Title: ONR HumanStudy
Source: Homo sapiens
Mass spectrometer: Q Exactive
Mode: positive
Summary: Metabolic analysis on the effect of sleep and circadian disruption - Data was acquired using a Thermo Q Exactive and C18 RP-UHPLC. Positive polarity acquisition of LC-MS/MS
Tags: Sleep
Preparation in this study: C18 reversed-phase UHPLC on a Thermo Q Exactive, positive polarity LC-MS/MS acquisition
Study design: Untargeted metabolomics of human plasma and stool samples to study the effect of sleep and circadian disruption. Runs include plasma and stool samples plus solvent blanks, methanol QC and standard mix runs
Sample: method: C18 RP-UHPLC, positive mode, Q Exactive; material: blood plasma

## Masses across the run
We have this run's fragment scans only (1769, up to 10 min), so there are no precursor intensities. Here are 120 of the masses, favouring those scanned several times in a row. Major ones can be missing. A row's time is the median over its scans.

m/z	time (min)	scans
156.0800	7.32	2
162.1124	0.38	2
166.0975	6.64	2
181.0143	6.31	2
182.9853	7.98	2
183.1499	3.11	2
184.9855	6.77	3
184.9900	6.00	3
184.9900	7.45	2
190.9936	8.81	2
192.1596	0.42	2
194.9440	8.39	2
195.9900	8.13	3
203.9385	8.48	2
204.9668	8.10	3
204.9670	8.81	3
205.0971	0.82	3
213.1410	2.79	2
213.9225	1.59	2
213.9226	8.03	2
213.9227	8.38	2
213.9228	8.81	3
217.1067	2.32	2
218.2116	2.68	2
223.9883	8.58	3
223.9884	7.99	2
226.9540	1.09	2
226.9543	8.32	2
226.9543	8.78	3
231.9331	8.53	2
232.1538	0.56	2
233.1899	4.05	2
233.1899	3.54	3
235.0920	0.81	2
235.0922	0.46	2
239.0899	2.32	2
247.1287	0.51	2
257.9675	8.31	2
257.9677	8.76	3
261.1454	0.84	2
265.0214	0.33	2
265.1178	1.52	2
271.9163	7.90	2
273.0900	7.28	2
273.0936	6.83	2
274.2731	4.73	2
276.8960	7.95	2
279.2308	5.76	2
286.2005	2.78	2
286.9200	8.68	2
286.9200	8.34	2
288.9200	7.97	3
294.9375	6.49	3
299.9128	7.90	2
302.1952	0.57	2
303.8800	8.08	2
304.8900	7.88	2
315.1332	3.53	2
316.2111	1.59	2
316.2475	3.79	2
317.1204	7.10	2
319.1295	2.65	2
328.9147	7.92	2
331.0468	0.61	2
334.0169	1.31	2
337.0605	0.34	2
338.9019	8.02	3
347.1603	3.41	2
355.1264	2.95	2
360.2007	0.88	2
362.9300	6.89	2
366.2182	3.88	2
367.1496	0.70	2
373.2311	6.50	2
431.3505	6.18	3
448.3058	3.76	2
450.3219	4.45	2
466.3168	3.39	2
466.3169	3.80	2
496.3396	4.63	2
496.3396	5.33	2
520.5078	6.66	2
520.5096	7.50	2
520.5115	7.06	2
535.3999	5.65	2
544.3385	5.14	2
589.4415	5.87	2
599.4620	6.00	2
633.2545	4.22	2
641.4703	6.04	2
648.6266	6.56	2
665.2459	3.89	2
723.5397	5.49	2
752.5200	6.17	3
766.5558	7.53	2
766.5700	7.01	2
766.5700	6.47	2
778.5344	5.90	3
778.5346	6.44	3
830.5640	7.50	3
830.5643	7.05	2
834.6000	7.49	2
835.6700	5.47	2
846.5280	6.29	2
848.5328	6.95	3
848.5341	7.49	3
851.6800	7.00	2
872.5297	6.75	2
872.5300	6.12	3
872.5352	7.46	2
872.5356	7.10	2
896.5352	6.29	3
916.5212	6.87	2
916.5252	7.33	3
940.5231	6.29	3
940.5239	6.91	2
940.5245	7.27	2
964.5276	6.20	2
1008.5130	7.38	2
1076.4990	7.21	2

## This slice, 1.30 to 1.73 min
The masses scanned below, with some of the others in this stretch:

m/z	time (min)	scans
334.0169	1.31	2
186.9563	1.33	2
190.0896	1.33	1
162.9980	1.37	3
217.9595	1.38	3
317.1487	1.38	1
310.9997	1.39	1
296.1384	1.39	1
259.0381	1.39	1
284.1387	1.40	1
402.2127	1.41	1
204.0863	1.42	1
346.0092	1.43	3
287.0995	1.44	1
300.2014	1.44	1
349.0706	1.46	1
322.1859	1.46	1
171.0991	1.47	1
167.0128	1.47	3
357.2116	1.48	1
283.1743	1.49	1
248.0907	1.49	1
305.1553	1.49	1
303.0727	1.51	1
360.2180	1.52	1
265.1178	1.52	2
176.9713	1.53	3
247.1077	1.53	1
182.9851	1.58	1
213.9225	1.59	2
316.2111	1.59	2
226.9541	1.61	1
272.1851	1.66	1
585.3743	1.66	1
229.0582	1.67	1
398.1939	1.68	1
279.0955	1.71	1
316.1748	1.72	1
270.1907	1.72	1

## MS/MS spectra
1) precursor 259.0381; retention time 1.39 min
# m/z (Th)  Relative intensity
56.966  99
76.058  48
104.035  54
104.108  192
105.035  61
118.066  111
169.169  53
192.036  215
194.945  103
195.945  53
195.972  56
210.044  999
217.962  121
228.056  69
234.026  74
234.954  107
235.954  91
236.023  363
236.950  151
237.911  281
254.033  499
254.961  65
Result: Reads as iron adduct ion (FeC11H16O2Na+).

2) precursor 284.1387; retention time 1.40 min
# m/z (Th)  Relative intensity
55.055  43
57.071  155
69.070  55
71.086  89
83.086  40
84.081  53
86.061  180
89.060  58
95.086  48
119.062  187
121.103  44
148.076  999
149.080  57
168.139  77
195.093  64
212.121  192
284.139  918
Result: Composition C16H18N3O2+; not identified further. This scan alone may not settle the call.
Annotated peaks:
m/z 55.055 C4H7+
m/z 57.071 C4H9+
m/z 69.070 C5H9+
m/z 71.086 C5H11+
m/z 83.086 C6H11+
m/z 84.081 C5H10N+
m/z 86.061 C4H8NO+
m/z 95.086 C7H11+
m/z 148.076 C9H10NO+
m/z 284.139 precursor

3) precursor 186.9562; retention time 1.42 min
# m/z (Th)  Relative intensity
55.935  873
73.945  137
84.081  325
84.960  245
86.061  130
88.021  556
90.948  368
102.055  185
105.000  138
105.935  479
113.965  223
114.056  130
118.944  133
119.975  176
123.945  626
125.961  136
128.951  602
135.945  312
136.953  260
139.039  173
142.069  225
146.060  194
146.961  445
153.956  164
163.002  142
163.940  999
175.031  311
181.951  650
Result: Reads as inorganic or metal-containing ion.

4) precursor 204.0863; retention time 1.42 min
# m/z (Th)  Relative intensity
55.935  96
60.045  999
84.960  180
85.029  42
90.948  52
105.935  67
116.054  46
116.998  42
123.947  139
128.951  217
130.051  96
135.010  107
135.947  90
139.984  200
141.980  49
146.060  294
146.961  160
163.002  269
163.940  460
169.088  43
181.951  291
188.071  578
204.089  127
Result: Ion formula probably C8H14NO5+. Another ion of the same compound would help confirm this. Some main peaks are unassigned, so the spectrum may be mixed.

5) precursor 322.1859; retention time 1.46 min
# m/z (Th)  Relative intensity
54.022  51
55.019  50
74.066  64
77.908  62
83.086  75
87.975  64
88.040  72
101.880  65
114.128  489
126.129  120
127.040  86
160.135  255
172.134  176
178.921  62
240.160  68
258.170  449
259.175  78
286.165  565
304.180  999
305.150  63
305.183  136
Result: Likely formula C14H27NO7 ([M+H]+, ion C14H28NO7+). Likely class: Carboxylic acids and derivatives.
Annotated peaks:
m/z 55.019 C3H3O+
m/z 83.086 C6H11+
m/z 88.040 C3H6NO2+
m/z 114.128 C7H16N+
m/z 172.134 C9H18NO2+
m/z 240.160 C13H22NO3+
m/z 258.170 C13H24NO4+ (loss of CH2O2 + H2O)
m/z 286.165 C14H24NO5+ (loss of 2 H2O)
Possible structures for C14H27NO7 [M+H]+ (probability):
CCCCCCC(NCC1(O)OCC(O)C(O)C1O)C(=O)O (in silico) 14%
CCCCCCC(NCC(=O)C(O)C(O)C(O)CO)C(=O)O (in silico) 5%
none of these 81%

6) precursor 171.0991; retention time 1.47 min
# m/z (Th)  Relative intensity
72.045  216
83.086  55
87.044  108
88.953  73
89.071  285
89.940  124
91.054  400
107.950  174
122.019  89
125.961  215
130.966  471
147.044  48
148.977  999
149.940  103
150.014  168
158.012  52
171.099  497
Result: No annotation.

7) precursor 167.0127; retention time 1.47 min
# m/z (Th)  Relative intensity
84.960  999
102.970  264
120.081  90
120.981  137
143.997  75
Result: Reads as inorganic or metal-containing ion.

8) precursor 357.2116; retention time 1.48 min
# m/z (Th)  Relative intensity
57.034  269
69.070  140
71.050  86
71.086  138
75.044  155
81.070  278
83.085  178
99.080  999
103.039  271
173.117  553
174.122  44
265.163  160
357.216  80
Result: Tentatively CCC(COCC(O)CO)(COCC(O)CO)COCC(O)CO (C15H32O9, [M+H]+). Likely class: Glycerolipids.
Annotated peaks:
m/z 57.034 C3H5O+
m/z 69.070 C5H9+
m/z 71.050 C4H7O+
m/z 71.086 C5H11+
m/z 75.044 C3H7O2+
m/z 81.070 C6H9+
m/z 83.085 C6H11+
m/z 99.080 C6H11O+
m/z 103.039 C4H7O3+
m/z 173.117 C9H17O3+
m/z 265.163 C12H25O6+ (loss of C3H8O3)
m/z 357.216 precursor
Possible structures for C15H32O9 [M+H]+ (probability):
CCC(COCC(O)CO)(COCC(O)CO)COCC(O)CO 54%
3-[5,6-bis(2,3-dihydroxypropoxy)hexoxy]propane-1,2-diol, OCC(O)COCCCCC(COCC(O)CO)OCC(O)CO 4%
CCC(COC(CO)CO)(COC(CO)CO)COC(CO)CO (in silico) 4%
none of these 38%

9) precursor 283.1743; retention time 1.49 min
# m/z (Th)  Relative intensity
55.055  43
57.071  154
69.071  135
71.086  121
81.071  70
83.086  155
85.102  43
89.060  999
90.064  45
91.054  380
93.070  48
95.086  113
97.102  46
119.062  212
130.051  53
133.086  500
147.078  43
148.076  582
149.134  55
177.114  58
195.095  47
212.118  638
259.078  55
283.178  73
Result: [M+H]+ of C12H26O7, probably Hexaethylene glycol, OCCOCCOCCOCCOCCOCCO. This scan alone may not settle the call.
Annotated peaks:
m/z 55.055 C4H7+
m/z 57.071 C4H9+
m/z 69.071 C5H9+
m/z 71.086 C5H11+
m/z 81.071 C6H9+
m/z 83.086 C6H11+
m/z 85.102 C6H13+
m/z 89.060 C4H9O2+ (piece *CCOCCO)
m/z 91.054 C7H7+
m/z 93.070 C7H9+
m/z 95.086 C7H11+
m/z 97.102 C7H13+
m/z 133.086 C6H13O3+ (piece *CCOCCOCCO)
m/z 283.178 precursor
Possible structures for C12H26O7 [M+H]+ (probability):
Hexaethylene glycol, OCCOCCOCCOCCOCCOCCO 78%
none of these 22%

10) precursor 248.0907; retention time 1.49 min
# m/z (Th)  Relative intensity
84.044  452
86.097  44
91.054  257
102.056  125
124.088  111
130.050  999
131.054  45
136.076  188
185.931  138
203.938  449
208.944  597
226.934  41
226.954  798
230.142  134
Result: Ion formula probably C13H14NO4+.

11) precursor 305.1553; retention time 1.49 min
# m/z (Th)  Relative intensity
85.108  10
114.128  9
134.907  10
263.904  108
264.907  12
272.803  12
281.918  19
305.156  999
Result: Elutes with scan 9, and together they fit one molecule, C12H26O7, as [M+H]+ there and [M+Na]+ here. So this ion is probably C12H26NaO7+.

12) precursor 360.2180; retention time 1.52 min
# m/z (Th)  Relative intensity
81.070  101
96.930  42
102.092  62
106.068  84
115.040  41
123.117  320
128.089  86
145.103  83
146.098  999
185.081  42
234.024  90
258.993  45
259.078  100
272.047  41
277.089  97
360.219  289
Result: By mass alone: 123.117 C9H15+, 102.092 C5H12NO+, 81.070 C6H9+.

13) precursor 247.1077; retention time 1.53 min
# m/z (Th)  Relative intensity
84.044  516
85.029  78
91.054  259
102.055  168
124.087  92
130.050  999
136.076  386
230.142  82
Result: [M+H-H2O]+ of C13H16N2O4, probably Phenylacetylglutamine, NC(=O)CCC(NC(=O)Cc1ccccc1)C(=O)O. Likely class: Carboxylic acids and derivatives.
Annotated peaks:
m/z 84.044 C4H6NO+
m/z 85.029 C4H5O2+
m/z 91.054 C7H7+ benzyl/tropylium
m/z 102.055 C4H8NO2+
m/z 130.050 C5H8NO3+ (piece *C(CCC(N)=O)C(=O)O)
m/z 136.076 C8H10NO+ (piece *NC(=O)Cc1ccccc1)
Possible structures (probability):
Phenylacetylglutamine, NC(=O)CCC(NC(=O)Cc1ccccc1)C(=O)O as [M+H-H2O]+ 89%
Antineoplaston A10, O=C1CCC(NC(=O)Cc2ccccc2)C(=O)N1 as [M+H]+ 7%
none of these 4%

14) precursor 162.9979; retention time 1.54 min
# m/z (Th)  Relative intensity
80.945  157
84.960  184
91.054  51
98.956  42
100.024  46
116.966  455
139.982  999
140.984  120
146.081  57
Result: Reads as inorganic or metal-containing ion. This scan alone may not settle the call.

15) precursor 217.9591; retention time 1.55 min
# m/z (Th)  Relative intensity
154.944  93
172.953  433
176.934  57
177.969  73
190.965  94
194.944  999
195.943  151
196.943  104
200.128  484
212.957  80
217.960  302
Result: Reads as inorganic or metal-containing ion.

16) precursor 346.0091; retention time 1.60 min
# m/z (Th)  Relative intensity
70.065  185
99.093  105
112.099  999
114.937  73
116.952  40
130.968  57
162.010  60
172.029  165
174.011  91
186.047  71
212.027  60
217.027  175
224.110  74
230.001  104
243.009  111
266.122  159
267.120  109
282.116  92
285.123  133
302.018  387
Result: Precursor loses CO2 to 302.018. By mass alone: 99.093 C5H11N2+, 70.065 C4H8N+. Commonly read as 70.065 (proline immonium), though other structures fit.

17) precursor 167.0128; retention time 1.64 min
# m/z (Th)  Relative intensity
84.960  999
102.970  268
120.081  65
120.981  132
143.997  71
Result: Reads as inorganic or metal-containing ion.

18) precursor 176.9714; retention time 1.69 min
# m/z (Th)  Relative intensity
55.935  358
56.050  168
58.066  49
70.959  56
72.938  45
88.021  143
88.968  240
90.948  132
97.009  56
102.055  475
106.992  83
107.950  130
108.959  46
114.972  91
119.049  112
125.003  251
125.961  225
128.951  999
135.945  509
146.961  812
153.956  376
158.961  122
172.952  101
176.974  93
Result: Reads as inorganic or metal-containing ion.

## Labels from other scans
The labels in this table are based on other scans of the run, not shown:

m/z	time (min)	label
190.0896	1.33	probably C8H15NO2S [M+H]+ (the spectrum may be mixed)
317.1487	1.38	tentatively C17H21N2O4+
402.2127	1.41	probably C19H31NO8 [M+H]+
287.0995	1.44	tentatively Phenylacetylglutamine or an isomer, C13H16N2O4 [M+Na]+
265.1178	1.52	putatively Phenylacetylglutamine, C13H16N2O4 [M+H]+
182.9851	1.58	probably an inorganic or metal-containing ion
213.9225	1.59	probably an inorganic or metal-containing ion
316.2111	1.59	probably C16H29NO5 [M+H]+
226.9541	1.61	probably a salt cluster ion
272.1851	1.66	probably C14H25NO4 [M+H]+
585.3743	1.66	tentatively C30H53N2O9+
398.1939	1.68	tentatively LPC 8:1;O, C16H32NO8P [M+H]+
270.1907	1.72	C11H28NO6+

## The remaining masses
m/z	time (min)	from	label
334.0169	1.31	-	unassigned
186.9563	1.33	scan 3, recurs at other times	probably an inorganic or metal-containing ion (perhaps background, or a peak's tail)
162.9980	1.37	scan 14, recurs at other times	probably an inorganic or metal-containing ion (perhaps background, or a peak's tail)
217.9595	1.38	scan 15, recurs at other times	probably an inorganic or metal-containing ion (perhaps background, or a peak's tail)
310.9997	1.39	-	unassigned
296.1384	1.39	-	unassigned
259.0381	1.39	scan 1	probably an iron adduct ion
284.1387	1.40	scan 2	probably C16H18N3O2+
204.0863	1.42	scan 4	tentatively C8H14NO5+ (the spectrum may be mixed)
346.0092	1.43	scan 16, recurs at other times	unassigned (perhaps background, or a peak's tail)
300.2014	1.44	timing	probably [M+NH4]+ of the molecule that gives 283.1743 (likely Hexaethylene glycol), usually a lab contaminant
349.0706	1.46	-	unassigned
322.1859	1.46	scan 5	probably C14H27NO7 [M+H]+
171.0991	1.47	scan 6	unassigned
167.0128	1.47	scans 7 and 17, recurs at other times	probably an inorganic or metal-containing ion (perhaps background, or a peak's tail)
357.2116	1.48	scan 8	tentatively CCC(COCC(O)CO)(COCC(O)CO)COCC(O)CO, C15H32O9 [M+H]+, usually a lab contaminant
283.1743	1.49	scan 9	likely Hexaethylene glycol, C12H26O7 [M+H]+, usually a lab contaminant
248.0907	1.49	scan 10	tentatively C13H14NO4+
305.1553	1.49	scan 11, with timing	probably [M+Na]+ of the molecule that gives 283.1743 (likely Hexaethylene glycol), usually a lab contaminant
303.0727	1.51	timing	probably [M+K]+ of the molecule that gives 265.1178 (putatively Phenylacetylglutamine)
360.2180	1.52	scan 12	unassigned
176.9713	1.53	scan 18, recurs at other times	probably an inorganic or metal-containing ion (perhaps background, or a peak's tail)
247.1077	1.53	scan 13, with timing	probably [M+H-H2O]+ of the molecule that gives 265.1178 (putatively Phenylacetylglutamine)
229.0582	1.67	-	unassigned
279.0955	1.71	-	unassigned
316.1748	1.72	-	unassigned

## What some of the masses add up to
- At 1.49 min, 3 masses probably come from one molecule, likely Hexaethylene glycol (C12H26O7), usually a lab contaminant: 283.1743 [M+H]+, 305.1553 [M+Na]+ and 300.2014 [M+NH4]+.
- At 1.52 min, 3 masses probably come from one molecule, putatively Phenylacetylglutamine (C13H16N2O4): 265.1178 [M+H]+, 303.0727 [M+K]+ and 247.1077 [M+H-H2O]+.